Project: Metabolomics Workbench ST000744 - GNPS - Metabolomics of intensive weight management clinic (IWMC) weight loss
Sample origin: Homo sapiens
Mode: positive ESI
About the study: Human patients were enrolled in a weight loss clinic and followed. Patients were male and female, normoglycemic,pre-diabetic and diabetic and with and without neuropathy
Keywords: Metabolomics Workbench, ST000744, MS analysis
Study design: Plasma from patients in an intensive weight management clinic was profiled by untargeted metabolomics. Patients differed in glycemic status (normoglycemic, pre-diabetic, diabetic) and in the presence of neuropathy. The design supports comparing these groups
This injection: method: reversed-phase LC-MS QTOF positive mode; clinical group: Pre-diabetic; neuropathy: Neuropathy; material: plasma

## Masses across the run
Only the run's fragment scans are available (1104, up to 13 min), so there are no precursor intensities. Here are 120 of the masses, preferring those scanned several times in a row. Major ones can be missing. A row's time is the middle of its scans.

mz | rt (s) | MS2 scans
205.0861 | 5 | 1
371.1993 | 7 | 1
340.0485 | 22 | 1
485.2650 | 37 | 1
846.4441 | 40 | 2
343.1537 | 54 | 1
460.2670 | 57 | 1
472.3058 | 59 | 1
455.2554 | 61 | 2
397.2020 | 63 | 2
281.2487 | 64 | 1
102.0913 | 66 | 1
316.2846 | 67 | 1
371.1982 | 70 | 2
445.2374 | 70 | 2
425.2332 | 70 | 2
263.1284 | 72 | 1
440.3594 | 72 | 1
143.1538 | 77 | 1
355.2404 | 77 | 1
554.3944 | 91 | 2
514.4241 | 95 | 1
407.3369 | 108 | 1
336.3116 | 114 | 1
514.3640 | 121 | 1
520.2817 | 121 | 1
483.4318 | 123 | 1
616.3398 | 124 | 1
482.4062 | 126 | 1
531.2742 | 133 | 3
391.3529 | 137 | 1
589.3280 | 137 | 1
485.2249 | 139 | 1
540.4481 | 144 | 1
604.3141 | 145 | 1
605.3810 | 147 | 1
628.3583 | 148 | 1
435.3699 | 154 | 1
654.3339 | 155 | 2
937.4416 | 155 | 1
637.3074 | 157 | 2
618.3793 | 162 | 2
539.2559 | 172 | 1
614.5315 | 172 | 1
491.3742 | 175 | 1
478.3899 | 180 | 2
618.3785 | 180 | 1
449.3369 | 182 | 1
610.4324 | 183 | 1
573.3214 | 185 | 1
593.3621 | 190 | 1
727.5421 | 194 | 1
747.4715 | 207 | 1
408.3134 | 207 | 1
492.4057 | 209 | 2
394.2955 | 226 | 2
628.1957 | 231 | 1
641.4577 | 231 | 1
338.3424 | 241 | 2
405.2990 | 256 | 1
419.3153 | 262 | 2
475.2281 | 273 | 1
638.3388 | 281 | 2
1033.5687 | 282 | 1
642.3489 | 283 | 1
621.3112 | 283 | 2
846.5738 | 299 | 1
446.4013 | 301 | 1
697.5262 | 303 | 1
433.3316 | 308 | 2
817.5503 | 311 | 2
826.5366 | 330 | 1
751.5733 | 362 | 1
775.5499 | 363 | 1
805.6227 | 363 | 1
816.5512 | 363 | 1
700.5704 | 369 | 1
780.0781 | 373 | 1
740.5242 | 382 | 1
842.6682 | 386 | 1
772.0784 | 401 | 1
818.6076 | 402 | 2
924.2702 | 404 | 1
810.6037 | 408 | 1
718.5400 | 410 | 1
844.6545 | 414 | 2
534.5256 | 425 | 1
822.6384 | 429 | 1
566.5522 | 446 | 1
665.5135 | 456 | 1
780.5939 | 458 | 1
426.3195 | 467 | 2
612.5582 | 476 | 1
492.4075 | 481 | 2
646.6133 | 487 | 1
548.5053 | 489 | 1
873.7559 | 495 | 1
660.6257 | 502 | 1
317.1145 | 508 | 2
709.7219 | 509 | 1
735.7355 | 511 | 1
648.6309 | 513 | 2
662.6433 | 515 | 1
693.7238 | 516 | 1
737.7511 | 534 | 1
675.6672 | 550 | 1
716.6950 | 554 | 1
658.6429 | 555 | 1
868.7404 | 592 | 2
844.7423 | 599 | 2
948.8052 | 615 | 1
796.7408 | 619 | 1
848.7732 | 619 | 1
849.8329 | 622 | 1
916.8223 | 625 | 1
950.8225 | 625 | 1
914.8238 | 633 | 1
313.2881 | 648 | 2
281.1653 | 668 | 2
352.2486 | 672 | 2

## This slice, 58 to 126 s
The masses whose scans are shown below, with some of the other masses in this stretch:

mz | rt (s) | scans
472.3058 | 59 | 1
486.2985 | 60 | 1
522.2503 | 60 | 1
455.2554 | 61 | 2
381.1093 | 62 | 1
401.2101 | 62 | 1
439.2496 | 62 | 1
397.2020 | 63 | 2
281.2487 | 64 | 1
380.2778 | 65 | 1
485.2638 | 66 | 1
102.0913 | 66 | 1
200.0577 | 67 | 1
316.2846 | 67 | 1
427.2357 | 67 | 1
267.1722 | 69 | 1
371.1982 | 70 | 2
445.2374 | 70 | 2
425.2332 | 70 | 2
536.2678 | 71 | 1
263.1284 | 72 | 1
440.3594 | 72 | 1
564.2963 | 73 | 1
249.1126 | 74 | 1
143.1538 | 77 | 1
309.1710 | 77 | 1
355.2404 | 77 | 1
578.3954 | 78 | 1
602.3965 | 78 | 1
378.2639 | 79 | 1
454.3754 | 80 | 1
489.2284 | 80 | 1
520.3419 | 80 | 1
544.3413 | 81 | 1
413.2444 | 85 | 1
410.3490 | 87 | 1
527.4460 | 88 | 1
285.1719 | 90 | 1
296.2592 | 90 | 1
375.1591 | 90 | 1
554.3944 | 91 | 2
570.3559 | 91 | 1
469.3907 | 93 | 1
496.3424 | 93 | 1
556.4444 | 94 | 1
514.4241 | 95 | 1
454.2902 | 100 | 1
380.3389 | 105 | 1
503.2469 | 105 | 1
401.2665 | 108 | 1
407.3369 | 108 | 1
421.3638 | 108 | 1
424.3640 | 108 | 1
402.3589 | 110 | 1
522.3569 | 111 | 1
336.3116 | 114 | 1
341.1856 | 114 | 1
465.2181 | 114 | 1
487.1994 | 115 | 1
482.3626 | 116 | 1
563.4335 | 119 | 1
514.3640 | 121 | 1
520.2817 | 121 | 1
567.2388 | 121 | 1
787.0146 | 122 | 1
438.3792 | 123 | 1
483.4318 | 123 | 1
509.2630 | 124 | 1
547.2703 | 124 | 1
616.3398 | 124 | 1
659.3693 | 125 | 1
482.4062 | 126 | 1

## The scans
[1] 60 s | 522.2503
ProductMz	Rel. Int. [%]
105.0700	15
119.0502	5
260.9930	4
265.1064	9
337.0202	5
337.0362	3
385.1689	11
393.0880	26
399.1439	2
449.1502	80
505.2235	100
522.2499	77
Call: Mass differences fit NH3 to 505.2235. Small ions: 105.0700 C8H9+.

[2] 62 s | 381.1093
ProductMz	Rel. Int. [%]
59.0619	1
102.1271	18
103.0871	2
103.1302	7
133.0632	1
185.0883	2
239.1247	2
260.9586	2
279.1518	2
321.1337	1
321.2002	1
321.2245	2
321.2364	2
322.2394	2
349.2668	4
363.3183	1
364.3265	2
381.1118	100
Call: Small ions: 103.0871 C4H11N2O+, 102.1271 C6H16N+.

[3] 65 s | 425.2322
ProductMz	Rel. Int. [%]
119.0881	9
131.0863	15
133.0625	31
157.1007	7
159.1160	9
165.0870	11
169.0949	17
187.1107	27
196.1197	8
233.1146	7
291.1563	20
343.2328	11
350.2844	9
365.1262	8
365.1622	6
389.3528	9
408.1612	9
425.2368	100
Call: Small ions: 159.1160 C12H15+, 157.1007 C12H13+, 131.0863 C10H11+.

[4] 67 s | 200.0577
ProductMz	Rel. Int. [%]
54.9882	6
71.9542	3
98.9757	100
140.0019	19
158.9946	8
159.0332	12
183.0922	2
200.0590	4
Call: Probably not a sample metabolite as such: calcium adduct ion, CaC5H15NO3Na+. Estimated probability 0.61.

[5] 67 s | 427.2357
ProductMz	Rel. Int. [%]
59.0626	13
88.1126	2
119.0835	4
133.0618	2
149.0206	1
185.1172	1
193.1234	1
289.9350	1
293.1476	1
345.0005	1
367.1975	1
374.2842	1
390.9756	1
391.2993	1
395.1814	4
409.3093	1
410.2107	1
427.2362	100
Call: Small ions: 88.1126 C5H14N+.

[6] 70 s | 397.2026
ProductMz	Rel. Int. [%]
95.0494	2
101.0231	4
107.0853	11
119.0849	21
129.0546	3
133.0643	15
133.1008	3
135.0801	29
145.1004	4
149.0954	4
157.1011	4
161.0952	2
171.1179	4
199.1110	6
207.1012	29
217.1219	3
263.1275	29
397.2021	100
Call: Best ion formula, uncertain: C24H29O5+. Estimated probability 0.58.
Peak assignments: 95.0494 C6H7O+; 101.0231 C4H5O3+; 107.0853 C8H11+; 119.0849 C9H11+; 129.0546 C6H9O3+; 133.0643 C9H9O+; 133.1008 C10H13+; 135.0801 C9H11O+; 145.1004 C11H13+; 149.0954 C10H13O+; 157.1011 C12H13+; 161.0952 C11H13O+; 199.1110 C14H15O+; 207.1012 C12H15O3+; 217.1219 C14H17O2+; 263.1275 C15H19O4+; 397.2021 precursor
Candidates for C24H30O6 [M+H-H2O]+, with the chance of each: 0.10 Dimethyldibenzylidene sorbitol, Cc1ccc(C2OC3COC(c4ccc(C)c(C)c4)OC3C(C(O)CO)O2)cc1C; 0.03 Cc1cc(C)cc(C2OC3COC(c4cc(C)cc(C)c4)OC3C(C(O)CO)O2)c1; 0.87 none of these

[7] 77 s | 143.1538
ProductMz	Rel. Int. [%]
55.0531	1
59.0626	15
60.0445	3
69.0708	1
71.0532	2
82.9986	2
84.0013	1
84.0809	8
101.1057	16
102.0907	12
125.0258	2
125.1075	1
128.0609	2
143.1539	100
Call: Best ion formula, uncertain: C8H19N2+. This spectrum alone may not be enough to confirm it.

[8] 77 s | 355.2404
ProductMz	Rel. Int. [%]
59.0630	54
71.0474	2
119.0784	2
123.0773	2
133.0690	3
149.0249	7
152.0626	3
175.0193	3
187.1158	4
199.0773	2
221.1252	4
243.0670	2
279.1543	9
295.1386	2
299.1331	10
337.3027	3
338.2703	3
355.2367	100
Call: Best ion formula, uncertain: C22H31N2O2+. Another ion of the same compound would help confirm this.

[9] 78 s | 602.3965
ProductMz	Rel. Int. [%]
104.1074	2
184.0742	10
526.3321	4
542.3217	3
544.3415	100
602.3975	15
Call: Ranked ion formulas (unconfirmed): C37H52N3O4+, score 0.12.

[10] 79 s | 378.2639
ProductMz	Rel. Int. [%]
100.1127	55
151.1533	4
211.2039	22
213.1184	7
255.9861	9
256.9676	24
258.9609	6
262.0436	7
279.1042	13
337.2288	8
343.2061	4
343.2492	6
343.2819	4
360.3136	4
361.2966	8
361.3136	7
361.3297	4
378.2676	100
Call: Small ions: 100.1127 C6H14N+.

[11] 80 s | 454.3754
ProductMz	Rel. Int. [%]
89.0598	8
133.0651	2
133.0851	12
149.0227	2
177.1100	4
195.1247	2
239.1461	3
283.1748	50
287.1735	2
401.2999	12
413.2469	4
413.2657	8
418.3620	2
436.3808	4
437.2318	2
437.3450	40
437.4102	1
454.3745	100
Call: [M+NH4]+ of C23H48O7; a weak lead is CCCCCCCCCCCOCCOCCOCCOCCOCCOCCO or something close to it. Estimated probability 0.50. Class: Organooxygen compounds.
Peak assignments: 89.0598 C4H9O2+; 133.0651 C9H9O+; 133.0851 C6H13O3+; 283.1748 C12H27O7+; 437.3450 C23H49O7+ loss of NH3; 454.3745 precursor
Candidates for C23H48O7 [M+NH4]+, with the chance of each: 0.39 CCCCCCCCCCCOCCOCCOCCOCCOCCOCCO; 0.03 CCCCCCCCCC(C)OCCOCCOCCOCCOCCOCCO (in silico); 0.58 none of these

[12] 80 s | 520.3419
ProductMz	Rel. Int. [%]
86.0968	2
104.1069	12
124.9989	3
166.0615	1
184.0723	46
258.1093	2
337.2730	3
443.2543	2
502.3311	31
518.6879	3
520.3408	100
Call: Level 3: LPC 18:2 | C26H50NO7P | [M+H]+.
Peak assignments: 86.0968 C5H12N+; 104.1069 C5H14NO+; 124.9989 C2H6O4P+; 184.0723 C5H15NO4P+; 258.1093 C8H21NO6P+; 337.2730 C21H37O3+; 502.3311 C26H49NO6P+ loss of H2O; 520.3408 precursor

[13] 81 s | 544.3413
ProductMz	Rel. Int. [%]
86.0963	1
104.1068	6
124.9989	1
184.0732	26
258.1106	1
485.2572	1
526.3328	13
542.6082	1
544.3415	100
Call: Fragments are those of a lysophosphatidylcholine. Mass fits LPC 20:4, C28H50NO7P, as [M+H]+.
Peak assignments: 104.1068 C5H14NO+; 124.9989 C2H6O4P+; 184.0732 C5H15NO4P+; 544.3415 precursor

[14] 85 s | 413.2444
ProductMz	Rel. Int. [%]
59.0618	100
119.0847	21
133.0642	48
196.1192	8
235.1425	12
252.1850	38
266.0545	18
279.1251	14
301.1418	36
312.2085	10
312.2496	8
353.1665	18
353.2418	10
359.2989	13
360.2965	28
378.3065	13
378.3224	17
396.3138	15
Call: Best ion formula, uncertain: C24H33N2O4+.

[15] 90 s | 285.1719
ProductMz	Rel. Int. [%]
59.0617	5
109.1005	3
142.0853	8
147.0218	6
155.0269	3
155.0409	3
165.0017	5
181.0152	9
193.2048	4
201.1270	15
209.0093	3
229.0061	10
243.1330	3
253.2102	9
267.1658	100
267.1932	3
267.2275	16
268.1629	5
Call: Best ion formula, uncertain: C15H25O5+. Possibly formed in the source.

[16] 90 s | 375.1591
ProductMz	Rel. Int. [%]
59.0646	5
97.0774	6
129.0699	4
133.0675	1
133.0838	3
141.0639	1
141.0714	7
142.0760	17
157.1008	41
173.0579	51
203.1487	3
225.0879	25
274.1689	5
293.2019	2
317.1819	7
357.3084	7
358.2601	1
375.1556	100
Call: Ion C22H24NaO4+, likely [M+Na]+ of C22H24O4; structure open. Estimated probability 0.76.
Peak assignments: 129.0699 C10H9+; 157.1008 C12H13+; 173.0579 C9H10NaO2+; 225.0879 C13H14NaO2+; 375.1556 precursor

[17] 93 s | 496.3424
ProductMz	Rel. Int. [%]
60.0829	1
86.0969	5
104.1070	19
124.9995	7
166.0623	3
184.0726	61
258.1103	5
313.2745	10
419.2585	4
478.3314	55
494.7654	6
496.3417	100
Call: LPC 16:0, C24H50NO7P, [M+H]+; lysophosphatidylcholine by its class-specific fragments.
Peak assignments: 86.0969 C5H12N+; 104.1070 C5H14NO+; 124.9995 C2H6O4P+; 166.0623 C5H13NO3P+; 184.0726 C5H15NO4P+; 258.1103 C8H21NO6P+; 313.2745 C19H37O3+; 478.3314 C24H49NO6P+ loss of H2O; 496.3417 precursor

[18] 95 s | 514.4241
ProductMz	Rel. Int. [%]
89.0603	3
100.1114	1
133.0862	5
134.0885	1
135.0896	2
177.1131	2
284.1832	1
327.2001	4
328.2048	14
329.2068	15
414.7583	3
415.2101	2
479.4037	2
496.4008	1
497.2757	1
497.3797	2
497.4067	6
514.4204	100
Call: Composition C26H58NO8+; not identified further. What was isolated is the M+2 isotope of that ion.

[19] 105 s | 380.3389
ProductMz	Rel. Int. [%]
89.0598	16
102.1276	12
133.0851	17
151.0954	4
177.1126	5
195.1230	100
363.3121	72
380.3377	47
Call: Likely 3,6,9,12-Tetraoxatetracosan-1-ol, CCCCCCCCCCCCOCCOCCOCCOCCO or a close isomer (C20H42O5, [M+NH4]+). Estimated probability 0.79. Class: Organooxygen compounds.
Peak assignments: 195.1230 C8H19O5+; 363.3121 C20H43O5+ loss of NH3; 380.3377 precursor

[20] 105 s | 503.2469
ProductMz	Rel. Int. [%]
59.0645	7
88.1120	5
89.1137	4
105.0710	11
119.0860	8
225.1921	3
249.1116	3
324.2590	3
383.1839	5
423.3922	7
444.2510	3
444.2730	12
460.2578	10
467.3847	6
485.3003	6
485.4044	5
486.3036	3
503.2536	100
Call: Small ions: 119.0860 C9H11+, 88.1120 C5H14N+.

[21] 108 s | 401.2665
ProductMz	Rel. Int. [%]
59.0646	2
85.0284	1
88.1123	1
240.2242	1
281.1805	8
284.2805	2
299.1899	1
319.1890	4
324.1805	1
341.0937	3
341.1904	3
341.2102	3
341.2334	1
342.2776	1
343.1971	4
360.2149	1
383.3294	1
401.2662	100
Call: Comes out with scan 19, and the two masses fit one molecule, C20H42O5, as [M+NH4]+ there and [M+K]+ here. Going by this scan only: Small ions: 88.1123 C5H14N+, 85.0284 C4H5O2+.

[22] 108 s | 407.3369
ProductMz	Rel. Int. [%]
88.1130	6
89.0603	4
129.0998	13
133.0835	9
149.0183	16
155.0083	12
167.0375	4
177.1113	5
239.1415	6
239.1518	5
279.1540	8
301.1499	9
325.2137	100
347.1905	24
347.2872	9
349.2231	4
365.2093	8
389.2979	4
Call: Best ion formula, uncertain: C22H47O6+. A better scan would help confirm this.

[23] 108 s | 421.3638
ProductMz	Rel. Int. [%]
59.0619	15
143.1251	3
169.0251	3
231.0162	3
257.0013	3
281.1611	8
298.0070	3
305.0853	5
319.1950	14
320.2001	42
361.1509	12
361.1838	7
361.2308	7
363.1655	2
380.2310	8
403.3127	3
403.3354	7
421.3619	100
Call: Best ion formula, uncertain: C22H49N2O5+. Another ion of the same compound would help confirm this.

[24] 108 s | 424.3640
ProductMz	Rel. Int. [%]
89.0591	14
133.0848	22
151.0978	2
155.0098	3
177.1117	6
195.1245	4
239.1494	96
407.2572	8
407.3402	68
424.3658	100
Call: Likely Laureth-5, CCCCCCCCCCCCOCCOCCOCCOCCOCCO or a close isomer (C22H46O6, [M+NH4]+). Estimated probability 0.78. Class: Organooxygen compounds.
Peak assignments: 239.1494 C10H23O6+; 424.3658 precursor

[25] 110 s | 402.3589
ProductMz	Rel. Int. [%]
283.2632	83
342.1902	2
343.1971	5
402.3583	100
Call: Ranked ion formulas (unconfirmed): C23H48NO4+, score 0.57.

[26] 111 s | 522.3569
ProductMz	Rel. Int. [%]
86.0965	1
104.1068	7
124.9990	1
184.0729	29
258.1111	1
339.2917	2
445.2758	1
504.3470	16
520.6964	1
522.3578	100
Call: [M+H]+ of LPC 18:1, C26H52NO7P (rule-based lipid annotation).
Peak assignments: 104.1068 C5H14NO+; 124.9990 C2H6O4P+; 184.0729 C5H15NO4P+; 504.3470 C26H51NO6P+ loss of H2O; 522.3578 precursor

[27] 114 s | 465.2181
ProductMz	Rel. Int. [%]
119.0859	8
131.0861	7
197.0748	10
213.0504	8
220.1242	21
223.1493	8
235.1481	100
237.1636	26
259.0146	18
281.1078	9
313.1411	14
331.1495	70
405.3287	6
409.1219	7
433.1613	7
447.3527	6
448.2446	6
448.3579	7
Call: Small ions: 131.0861 C10H11+, 119.0859 C9H11+.

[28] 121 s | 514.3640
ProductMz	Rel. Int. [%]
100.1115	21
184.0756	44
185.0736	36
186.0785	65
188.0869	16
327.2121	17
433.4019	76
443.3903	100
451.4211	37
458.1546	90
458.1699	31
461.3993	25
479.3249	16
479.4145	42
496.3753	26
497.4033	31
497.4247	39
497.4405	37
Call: Mass differences fit H2O + NH3 to 479.3249. Small ions: 100.1115 C6H14N+.

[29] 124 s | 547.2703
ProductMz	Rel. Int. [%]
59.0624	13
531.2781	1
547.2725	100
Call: Best ion formula, uncertain: C25H45N2O7P2+. Another ion of the same compound would help confirm this.

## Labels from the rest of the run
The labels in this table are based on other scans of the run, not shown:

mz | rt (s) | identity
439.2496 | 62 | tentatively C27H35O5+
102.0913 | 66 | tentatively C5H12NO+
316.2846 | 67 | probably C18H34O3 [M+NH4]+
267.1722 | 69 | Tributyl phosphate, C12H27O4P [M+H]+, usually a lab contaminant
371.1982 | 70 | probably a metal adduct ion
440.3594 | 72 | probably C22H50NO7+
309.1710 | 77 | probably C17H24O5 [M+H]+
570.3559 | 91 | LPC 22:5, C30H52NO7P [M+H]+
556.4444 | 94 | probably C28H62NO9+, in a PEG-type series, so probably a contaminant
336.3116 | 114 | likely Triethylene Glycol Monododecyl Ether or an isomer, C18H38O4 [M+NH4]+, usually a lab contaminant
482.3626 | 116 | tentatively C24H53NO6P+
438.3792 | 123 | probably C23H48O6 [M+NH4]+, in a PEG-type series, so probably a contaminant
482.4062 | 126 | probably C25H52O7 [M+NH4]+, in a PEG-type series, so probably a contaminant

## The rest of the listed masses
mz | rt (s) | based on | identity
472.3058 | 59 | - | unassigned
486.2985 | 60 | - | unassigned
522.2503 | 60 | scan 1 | unassigned
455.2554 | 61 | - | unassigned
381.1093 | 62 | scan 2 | unassigned
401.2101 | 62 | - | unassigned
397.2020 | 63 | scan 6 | tentatively C24H29O5+
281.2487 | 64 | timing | probably [M+H-H2O]+ of the molecule that gives 316.2846 (C18H34O3)
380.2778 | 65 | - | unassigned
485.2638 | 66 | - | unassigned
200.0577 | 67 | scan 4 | probably a calcium adduct ion
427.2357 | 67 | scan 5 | unassigned
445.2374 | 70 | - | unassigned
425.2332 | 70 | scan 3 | unassigned
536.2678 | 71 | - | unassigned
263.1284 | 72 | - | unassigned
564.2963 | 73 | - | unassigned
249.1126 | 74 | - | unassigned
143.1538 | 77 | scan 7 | tentatively C8H19N2+
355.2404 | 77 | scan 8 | tentatively C22H31N2O2+
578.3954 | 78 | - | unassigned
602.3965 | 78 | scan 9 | unassigned
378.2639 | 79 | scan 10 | unassigned
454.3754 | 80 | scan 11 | tentatively CCCCCCCCCCCOCCOCCOCCOCCOCCOCCO or an isomer, C23H48O7 [M+NH4]+, usually a lab contaminant
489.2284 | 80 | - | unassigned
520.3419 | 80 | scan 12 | LPC 18:2, C26H50NO7P [M+H]+
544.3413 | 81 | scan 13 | LPC 20:4, C28H50NO7P [M+H]+
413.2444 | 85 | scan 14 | tentatively C24H33N2O4+
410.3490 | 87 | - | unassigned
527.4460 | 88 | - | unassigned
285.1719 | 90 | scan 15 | tentatively C15H25O5+
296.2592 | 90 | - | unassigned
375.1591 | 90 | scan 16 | probably C22H24O4 [M+Na]+
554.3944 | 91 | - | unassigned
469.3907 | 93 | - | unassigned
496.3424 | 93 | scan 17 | LPC 16:0, C24H50NO7P [M+H]+
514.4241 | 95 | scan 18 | perhaps an isotope peak of C26H58NO8+
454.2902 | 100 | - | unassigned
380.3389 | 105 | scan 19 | likely 3,6,9,12-Tetraoxatetracosan-1-ol or an isomer, C20H42O5 [M+NH4]+, usually a lab contaminant
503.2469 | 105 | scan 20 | unassigned
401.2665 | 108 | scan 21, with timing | probably [M+K]+ of the molecule that gives 380.3389 (likely 3,6,9,12-Tetraoxatetracosan-1-ol or an isomer), usually a lab contaminant
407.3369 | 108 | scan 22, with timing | probably [M+H]+ of the molecule that gives 424.3640 (likely Laureth-5 or an isomer), usually a lab contaminant
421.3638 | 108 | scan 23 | tentatively C22H49N2O5+
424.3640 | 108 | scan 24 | likely Laureth-5 or an isomer, C22H46O6 [M+NH4]+, usually a lab contaminant
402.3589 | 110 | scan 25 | unassigned
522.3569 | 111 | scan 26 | LPC 18:1, C26H52NO7P [M+H]+
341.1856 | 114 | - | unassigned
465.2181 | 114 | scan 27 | unassigned
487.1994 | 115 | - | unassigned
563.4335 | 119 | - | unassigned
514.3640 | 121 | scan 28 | unassigned
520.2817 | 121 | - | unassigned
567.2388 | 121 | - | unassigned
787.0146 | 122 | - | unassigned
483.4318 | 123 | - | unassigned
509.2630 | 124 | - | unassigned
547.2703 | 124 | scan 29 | tentatively C25H45N2O7P2+
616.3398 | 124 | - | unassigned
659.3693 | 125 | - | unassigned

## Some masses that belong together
- At 67 s, 2 masses probably come from one molecule, C18H34O3: 316.2846 [M+NH4]+ and 281.2487 [M+H-H2O]+.
- At 105 s, 2 masses probably come from one molecule, likely 3,6,9,12-Tetraoxatetracosan-1-ol or an isomer (C20H42O5), usually a lab contaminant: 380.3389 [M+NH4]+ and 401.2665 [M+K]+.
- At 108 s, 2 masses probably come from one molecule, likely Laureth-5 or an isomer (C22H46O6), usually a lab contaminant: 424.3640 [M+NH4]+ and 407.3369 [M+H]+.